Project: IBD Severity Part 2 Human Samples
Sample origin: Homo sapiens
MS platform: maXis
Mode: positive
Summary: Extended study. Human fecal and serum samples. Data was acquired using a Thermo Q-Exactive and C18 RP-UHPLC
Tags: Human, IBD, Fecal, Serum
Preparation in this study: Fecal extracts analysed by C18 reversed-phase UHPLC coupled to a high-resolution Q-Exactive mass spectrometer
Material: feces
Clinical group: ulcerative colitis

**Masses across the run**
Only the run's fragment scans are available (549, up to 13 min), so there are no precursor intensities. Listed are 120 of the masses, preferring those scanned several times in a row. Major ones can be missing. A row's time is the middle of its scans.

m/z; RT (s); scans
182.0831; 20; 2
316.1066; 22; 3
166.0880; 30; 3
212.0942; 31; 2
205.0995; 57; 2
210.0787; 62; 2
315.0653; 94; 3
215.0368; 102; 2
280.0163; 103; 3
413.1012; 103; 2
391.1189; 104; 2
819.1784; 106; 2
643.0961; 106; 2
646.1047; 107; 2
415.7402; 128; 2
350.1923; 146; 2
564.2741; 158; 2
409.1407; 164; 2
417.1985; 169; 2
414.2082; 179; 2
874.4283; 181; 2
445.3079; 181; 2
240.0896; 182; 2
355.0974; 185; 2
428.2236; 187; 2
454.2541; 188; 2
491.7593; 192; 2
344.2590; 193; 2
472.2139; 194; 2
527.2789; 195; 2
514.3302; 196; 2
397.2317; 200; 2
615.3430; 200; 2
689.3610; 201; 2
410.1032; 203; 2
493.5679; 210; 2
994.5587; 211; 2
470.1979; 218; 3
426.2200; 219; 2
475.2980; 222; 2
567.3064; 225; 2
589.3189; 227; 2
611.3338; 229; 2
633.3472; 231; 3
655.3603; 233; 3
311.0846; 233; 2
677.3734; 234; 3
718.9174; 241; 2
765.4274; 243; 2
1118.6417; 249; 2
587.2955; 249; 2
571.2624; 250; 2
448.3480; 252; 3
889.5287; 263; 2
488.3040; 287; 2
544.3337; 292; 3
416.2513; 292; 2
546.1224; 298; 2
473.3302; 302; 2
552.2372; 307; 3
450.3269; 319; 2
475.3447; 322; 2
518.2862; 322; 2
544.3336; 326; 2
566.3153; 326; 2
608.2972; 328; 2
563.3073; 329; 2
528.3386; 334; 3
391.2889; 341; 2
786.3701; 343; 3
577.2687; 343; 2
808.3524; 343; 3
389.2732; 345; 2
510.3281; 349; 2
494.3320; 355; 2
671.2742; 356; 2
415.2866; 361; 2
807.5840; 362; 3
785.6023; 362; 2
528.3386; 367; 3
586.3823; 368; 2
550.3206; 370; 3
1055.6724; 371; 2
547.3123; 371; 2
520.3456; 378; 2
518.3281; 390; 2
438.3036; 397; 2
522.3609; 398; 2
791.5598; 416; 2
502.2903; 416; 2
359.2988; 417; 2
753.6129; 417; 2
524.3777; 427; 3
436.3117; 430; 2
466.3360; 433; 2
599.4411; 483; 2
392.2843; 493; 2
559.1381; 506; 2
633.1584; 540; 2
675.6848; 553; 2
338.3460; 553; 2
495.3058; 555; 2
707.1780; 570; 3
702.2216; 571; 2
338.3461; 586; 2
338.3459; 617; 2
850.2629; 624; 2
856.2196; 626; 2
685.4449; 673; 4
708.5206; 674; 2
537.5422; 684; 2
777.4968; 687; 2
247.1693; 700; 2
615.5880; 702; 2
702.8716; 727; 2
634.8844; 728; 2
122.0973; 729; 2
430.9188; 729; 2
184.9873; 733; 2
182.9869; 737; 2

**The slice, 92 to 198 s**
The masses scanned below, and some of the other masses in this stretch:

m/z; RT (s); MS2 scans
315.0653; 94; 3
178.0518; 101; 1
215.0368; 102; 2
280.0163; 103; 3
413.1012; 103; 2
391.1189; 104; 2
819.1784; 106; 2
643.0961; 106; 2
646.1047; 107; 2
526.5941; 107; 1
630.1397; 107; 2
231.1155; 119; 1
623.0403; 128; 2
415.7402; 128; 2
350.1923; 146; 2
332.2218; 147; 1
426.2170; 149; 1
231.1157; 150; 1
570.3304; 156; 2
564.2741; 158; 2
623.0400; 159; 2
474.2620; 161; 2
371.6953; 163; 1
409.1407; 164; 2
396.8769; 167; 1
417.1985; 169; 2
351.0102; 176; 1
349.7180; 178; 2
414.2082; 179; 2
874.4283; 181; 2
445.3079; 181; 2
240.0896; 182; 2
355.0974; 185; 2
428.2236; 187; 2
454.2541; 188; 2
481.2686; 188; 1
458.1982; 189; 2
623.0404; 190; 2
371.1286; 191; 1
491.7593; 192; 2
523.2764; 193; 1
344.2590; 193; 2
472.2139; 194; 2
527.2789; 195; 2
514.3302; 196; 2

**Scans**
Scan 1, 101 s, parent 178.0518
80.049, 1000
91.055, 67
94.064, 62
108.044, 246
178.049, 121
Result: Ion formula probably C9H8NO3+. A better scan would help confirm this.
Assigned peaks: 80.049 C5H6N+ (C4H2O3 lost); 91.055 C7H7+ (C2HNO3 lost); 94.064 C6H8N+ (C3O3 lost); 108.044 C6H6NO+ (C3H2O2 lost); 178.049 precursor

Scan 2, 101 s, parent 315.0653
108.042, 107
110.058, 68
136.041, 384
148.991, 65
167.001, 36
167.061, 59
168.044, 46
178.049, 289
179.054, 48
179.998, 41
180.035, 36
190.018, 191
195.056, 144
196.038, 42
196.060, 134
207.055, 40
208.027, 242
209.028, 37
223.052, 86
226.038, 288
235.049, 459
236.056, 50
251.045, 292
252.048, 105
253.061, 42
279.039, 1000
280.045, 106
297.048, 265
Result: Likely metal adduct ion.

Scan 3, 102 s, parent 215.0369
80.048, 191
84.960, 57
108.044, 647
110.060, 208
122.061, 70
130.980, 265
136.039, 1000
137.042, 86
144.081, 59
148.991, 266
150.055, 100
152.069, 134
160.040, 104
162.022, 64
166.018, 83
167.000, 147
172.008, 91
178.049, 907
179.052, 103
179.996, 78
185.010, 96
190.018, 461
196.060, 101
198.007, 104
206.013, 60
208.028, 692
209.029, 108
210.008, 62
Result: Likely calcium adduct ion: CaC8H14NOCl+.

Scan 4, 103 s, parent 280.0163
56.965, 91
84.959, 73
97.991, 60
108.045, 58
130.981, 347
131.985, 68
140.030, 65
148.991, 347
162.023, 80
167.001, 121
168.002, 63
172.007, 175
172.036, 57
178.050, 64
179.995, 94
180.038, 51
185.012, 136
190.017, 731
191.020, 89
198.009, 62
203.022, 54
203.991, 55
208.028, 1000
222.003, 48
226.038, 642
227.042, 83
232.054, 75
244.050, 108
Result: Likely metal adduct ion.

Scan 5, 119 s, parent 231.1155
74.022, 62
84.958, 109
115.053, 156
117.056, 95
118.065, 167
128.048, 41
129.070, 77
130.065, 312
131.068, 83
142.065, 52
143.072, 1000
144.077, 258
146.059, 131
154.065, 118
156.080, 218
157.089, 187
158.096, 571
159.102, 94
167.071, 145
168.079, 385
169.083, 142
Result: [M+H]+ of C13H14N2O2, probably Tetrahydroharman-3-carboxylic acid, CC1NC(C(=O)O)Cc2c1[nH]c1ccccc21. Class: Harmala alkaloids.
Assigned peaks: 74.022 C2H4NO2+; 115.053 C9H7+; 118.065 C8H8N+; 128.048 C9H6N+; 129.070 C10H9+; 130.065 C9H8N+ indolylmethyl (quinolinium); 142.065 C10H8N+ (C3H7NO2 lost); 146.059 C9H8NO+ (C4H7NO lost); 154.065 C11H8N+ (C2H7NO2 lost); 156.080 C11H10N+ (C2H5NO2 lost); 158.096 C11H12N+ (C2H3NO2 lost); 168.079 C12H10N+ (CH5NO2 lost)
Possible structures for C13H14N2O2 [M+H]+ (probability): Tetrahydroharman-3-carboxylic acid, CC1NC(C(=O)O)Cc2c1[nH]c1ccccc21, p=0.84; something else, p=0.16

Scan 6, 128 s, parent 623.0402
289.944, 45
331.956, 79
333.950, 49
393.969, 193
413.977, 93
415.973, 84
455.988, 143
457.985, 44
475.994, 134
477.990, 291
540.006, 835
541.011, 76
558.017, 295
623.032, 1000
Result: Likely inorganic or metal-containing ion. A better scan would help confirm this.

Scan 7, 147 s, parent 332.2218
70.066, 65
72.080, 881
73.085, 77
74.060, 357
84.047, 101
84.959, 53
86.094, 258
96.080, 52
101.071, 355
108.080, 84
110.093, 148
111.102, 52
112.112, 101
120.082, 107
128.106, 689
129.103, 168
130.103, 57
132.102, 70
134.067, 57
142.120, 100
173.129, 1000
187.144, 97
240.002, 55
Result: Likely formula C15H29N3O5 ([M+H]+, ion C15H30N3O5+). A better scan would help confirm this.
Assigned peaks: 70.066 C4H8N+; 72.080 C4H10N+; 74.060 C3H8NO+; 86.094 C5H12N+; 96.080 C6H10N+; 101.071 C4H9N2O+; 108.080 C7H10N+; 112.112 C7H14N+; 120.082 C8H10N+; 128.106 C7H14NO+; 129.103 C6H13N2O+; 132.102 C6H14NO2+; 142.120 C8H16NO+; 173.129 C8H17N2O2+; 187.144 C9H19N2O2+
Possible structures for C15H29N3O5 [M+H]+ (probability): Thr-Val-Ile, CCC(C)C(NC(=O)C(NC(=O)C(N)C(C)O)C(C)C)C(=O)O, p=0.13; Thr-Val-Leu, CC(C)CC(NC(=O)C(NC(=O)C(N)C(C)O)C(C)C)C(=O)O, p=0.12; something else, p=0.75

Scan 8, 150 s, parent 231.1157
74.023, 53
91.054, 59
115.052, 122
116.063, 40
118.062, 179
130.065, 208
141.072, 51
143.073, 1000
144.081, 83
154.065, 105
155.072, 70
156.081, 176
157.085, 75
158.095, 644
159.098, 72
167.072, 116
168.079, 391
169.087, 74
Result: Ion formula probably C13H15N2O2+. A better scan would help confirm this.
Assigned peaks: 74.023 C2H4NO2+; 91.054 C7H7+; 115.052 C9H7+; 130.065 C9H8N+; 144.081 C10H10N+ (C3H5NO2 lost); 154.065 C11H8N+ (C2H7NO2 lost); 156.081 C11H10N+ (C2H5NO2 lost); 158.095 C11H12N+ (C2H3NO2 lost); 168.079 C12H10N+ (CH5NO2 lost)
Possible structures for C13H14N2O2 [M+H]+ (probability): Tetrahydroharman-3-carboxylic acid, CC1NC(C(=O)O)Cc2c1[nH]c1ccccc21, p=0.39; something else, p=0.61

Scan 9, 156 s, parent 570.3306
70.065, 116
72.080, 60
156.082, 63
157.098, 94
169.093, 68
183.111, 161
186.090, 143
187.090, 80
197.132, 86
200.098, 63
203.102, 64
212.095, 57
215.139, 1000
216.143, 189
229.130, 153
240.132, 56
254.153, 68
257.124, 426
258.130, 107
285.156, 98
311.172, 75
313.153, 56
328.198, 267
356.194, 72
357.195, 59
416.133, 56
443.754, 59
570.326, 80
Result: Likely formula C25H43N7O8 ([M+H]+, ion C25H44N7O8+).
Assigned peaks: 70.065 C4H8N+; 72.080 C4H10N+; 157.098 C7H13N2O2+; 183.111 C9H15N2O2+; 186.090 C12H12NO+; 197.132 C15H17+; 215.139 C10H19N2O3+; 240.132 C11H18N3O3+; 254.153 C17H20NO+; 313.153 C18H21N2O3+; 356.194 C15H26N5O5+; 357.195 C12H29N4O8+; 570.326 precursor

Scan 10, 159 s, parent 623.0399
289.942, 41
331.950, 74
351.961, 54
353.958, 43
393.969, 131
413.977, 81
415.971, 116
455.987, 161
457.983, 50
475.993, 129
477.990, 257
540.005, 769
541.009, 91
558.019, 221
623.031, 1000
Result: Likely inorganic or metal-containing ion. A better scan would help confirm this.

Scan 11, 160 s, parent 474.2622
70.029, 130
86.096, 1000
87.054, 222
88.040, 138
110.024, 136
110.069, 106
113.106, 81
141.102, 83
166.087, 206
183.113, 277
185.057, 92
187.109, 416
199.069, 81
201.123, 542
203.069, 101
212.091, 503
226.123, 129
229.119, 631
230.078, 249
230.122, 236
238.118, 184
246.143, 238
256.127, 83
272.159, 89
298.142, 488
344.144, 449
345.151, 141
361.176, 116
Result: Composition C20H36N5O8+; not identified further. A better scan would help confirm this.
Assigned peaks: 70.029 C3H4NO+; 86.096 C5H12N+; 87.054 C3H7N2O+; 88.040 C3H6NO2+; 110.024 C5H4NO2+; 110.069 C5H8N3+; 113.106 C6H13N2+; 141.102 C7H13N2O+; 166.087 C9H12NO2+; 183.113 C9H15N2O2+; 201.123 C9H17N2O3+; 203.069 C12H11O3+; 226.123 C15H16NO+; 238.118 C11H16N3O3+; 246.143 C10H20N3O4+; 272.159 C12H22N3O4+; 361.176 C19H25N2O5+

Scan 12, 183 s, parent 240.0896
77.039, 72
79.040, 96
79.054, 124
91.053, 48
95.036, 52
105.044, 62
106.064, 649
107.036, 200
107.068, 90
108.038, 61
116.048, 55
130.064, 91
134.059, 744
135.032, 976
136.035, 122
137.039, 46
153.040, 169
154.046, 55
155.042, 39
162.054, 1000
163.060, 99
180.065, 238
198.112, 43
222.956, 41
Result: Likely formula C11H13NO5 ([M+H]+, ion C11H14NO5+). A better scan would help confirm this.
Assigned peaks: 77.039 C6H5+; 79.040 C2H7O3+; 79.054 C6H7+; 91.053 C7H7+; 106.064 C7H8N+; 116.048 C8H6N+; 130.064 C9H8N+; 134.059 C8H8NO+; 162.054 C9H8NO2+ (C2H6O3 lost); 180.065 C9H10NO3+ (C2H4O2 lost)

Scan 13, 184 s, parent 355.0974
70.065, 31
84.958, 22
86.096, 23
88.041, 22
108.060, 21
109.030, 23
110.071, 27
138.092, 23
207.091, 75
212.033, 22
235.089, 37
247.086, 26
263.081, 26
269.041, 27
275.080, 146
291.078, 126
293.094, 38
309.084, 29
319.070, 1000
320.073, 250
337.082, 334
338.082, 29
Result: Ion formula probably C18H15N2O6+.
Assigned peaks: 207.091 C14H11N2+; 275.080 C17H11N2O2+ (CH4O4 lost); 291.078 C17H11N2O3+ (CH2O2 + H2O lost); 319.070 C18H11N2O4+ (2 H2O lost); 337.082 C18H13N2O5+ (H2O lost)

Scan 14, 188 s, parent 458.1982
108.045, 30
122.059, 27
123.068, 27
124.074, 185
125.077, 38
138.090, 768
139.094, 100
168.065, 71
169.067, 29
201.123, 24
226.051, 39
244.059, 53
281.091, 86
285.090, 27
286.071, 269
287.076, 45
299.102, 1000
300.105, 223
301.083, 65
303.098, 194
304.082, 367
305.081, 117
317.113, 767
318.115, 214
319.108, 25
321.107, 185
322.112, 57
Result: Ion formula probably C23H28N3O7+.
Assigned peaks: 124.074 C7H10NO+; 138.090 C8H12NO+; 168.065 C8H10NO3+; 244.059 C13H10NO4+; 281.091 C16H13N2O3+; 286.071 C15H12NO5+; 304.082 C15H14NO6+

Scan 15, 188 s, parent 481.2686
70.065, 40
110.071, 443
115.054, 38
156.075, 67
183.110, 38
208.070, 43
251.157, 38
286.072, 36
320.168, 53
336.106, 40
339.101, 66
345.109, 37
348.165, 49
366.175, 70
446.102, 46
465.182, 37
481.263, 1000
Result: [M+Na]+ of C20H42O11, probably decaethylene glycol, OCCOCCOCCOCCOCCOCCOCCOCCOCCOCCO. Class: Organooxygen compounds. Another ion of the same compound would help confirm this.
Assigned peaks: 115.054 C9H7+; 481.263 precursor

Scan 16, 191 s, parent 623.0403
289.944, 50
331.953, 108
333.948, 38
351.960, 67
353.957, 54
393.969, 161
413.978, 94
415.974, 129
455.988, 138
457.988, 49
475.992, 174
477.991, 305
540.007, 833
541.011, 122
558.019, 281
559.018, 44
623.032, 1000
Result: Likely inorganic or metal-containing ion. A better scan would help confirm this.

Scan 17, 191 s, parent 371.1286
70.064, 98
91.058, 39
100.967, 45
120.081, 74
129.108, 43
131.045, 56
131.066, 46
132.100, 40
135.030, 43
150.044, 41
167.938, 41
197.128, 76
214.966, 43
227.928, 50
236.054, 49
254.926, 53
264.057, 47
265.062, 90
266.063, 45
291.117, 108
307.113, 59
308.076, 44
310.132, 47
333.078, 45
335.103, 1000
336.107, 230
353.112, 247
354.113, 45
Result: Ion formula probably C19H19N2O6+. A better scan would help confirm this.
Assigned peaks: 70.064 C4H8N+; 120.081 C8H10N+; 131.045 C4H7N2O3+; 236.054 C11H10NO5+; 265.062 C15H9N2O3+; 335.103 C19H15N2O4+ (2 H2O lost); 353.112 C19H17N2O5+ (H2O lost)

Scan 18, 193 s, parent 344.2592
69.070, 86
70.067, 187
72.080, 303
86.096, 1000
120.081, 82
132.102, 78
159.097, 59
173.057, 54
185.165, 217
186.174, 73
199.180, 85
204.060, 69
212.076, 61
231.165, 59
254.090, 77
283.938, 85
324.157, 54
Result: Likely formula C17H33N3O4 ([M+H]+, ion C17H34N3O4+). A better scan would help confirm this.
Assigned peaks: 69.070 C5H9+; 70.067 C4H8N+; 72.080 C4H10N+; 86.096 C5H12N+; 120.081 C8H10N+; 132.102 C6H14NO2+; 185.165 C10H21N2O+; 199.180 C11H23N2O+
Possible structures for C17H33N3O4 [M+H]+ (probability): Ile-Ile-Val, CCC(C)C(N)C(=O)NC(C(=O)NC(C(=O)O)C(C)C)C(C)CC, p=0.06; Leu-Ile-Val, CCC(C)C(NC(=O)C(N)CC(C)C)C(=O)NC(C(=O)O)C(C)C, p=0.05; Ile-Leu-Val, CCC(C)C(N)C(=O)NC(CC(C)C)C(=O)NC(C(=O)O)C(C)C, p=0.04; Leu-Leu-Val, CC(C)CC(N)C(=O)NC(CC(C)C)C(=O)NC(C(=O)O)C(C)C, p=0.03; something else, p=0.82

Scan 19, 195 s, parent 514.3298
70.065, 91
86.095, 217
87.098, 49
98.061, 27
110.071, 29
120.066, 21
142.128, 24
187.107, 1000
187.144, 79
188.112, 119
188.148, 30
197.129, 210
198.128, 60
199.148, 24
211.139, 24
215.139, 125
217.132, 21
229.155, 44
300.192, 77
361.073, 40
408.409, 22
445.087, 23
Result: Ion formula probably C24H44N5O7+.
Assigned peaks: 70.065 C4H8N+; 86.095 C5H12N+; 187.107 C8H15N2O3+; 187.144 C9H19N2O2+; 197.129 C10H17N2O2+; 198.128 C14H16N+; 215.139 C10H19N2O3+; 300.192 C14H26N3O4+

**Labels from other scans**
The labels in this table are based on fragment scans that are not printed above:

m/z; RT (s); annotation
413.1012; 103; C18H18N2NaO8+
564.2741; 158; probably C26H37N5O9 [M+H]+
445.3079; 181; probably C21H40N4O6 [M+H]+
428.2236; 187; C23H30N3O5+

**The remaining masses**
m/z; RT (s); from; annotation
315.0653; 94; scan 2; probably a metal adduct ion
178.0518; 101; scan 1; tentatively C9H8NO3+
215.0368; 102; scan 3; probably a calcium adduct ion
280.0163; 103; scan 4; probably a metal adduct ion
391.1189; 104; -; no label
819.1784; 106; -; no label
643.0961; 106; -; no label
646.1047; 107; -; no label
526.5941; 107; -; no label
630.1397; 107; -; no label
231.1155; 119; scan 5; likely Tetrahydroharman-3-carboxylic acid, C13H14N2O2 [M+H]+
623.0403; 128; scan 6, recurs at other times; probably an inorganic or metal-containing ion (perhaps background, or a peak's tail)
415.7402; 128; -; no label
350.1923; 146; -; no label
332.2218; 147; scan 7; probably C15H29N3O5 [M+H]+
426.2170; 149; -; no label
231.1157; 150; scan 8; tentatively C13H15N2O2+
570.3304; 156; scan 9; probably C25H43N7O8 [M+H]+
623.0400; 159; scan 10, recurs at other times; probably an inorganic or metal-containing ion (perhaps background, or a peak's tail)
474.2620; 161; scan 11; probably C20H36N5O8+
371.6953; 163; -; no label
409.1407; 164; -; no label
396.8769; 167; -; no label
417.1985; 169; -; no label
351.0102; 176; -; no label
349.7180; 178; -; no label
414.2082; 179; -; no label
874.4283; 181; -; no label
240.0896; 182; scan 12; probably C11H13NO5 [M+H]+
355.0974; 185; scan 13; tentatively C18H15N2O6+
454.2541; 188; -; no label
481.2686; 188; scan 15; likely decaethylene glycol, C20H42O11 [M+Na]+, usually a lab contaminant
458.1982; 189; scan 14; tentatively C23H28N3O7+
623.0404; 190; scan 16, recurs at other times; probably an inorganic or metal-containing ion (perhaps background, or a peak's tail)
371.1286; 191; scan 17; tentatively C19H19N2O6+
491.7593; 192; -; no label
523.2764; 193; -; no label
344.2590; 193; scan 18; probably C17H33N3O4 [M+H]+
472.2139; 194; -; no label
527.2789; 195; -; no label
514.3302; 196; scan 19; tentatively C24H44N5O7+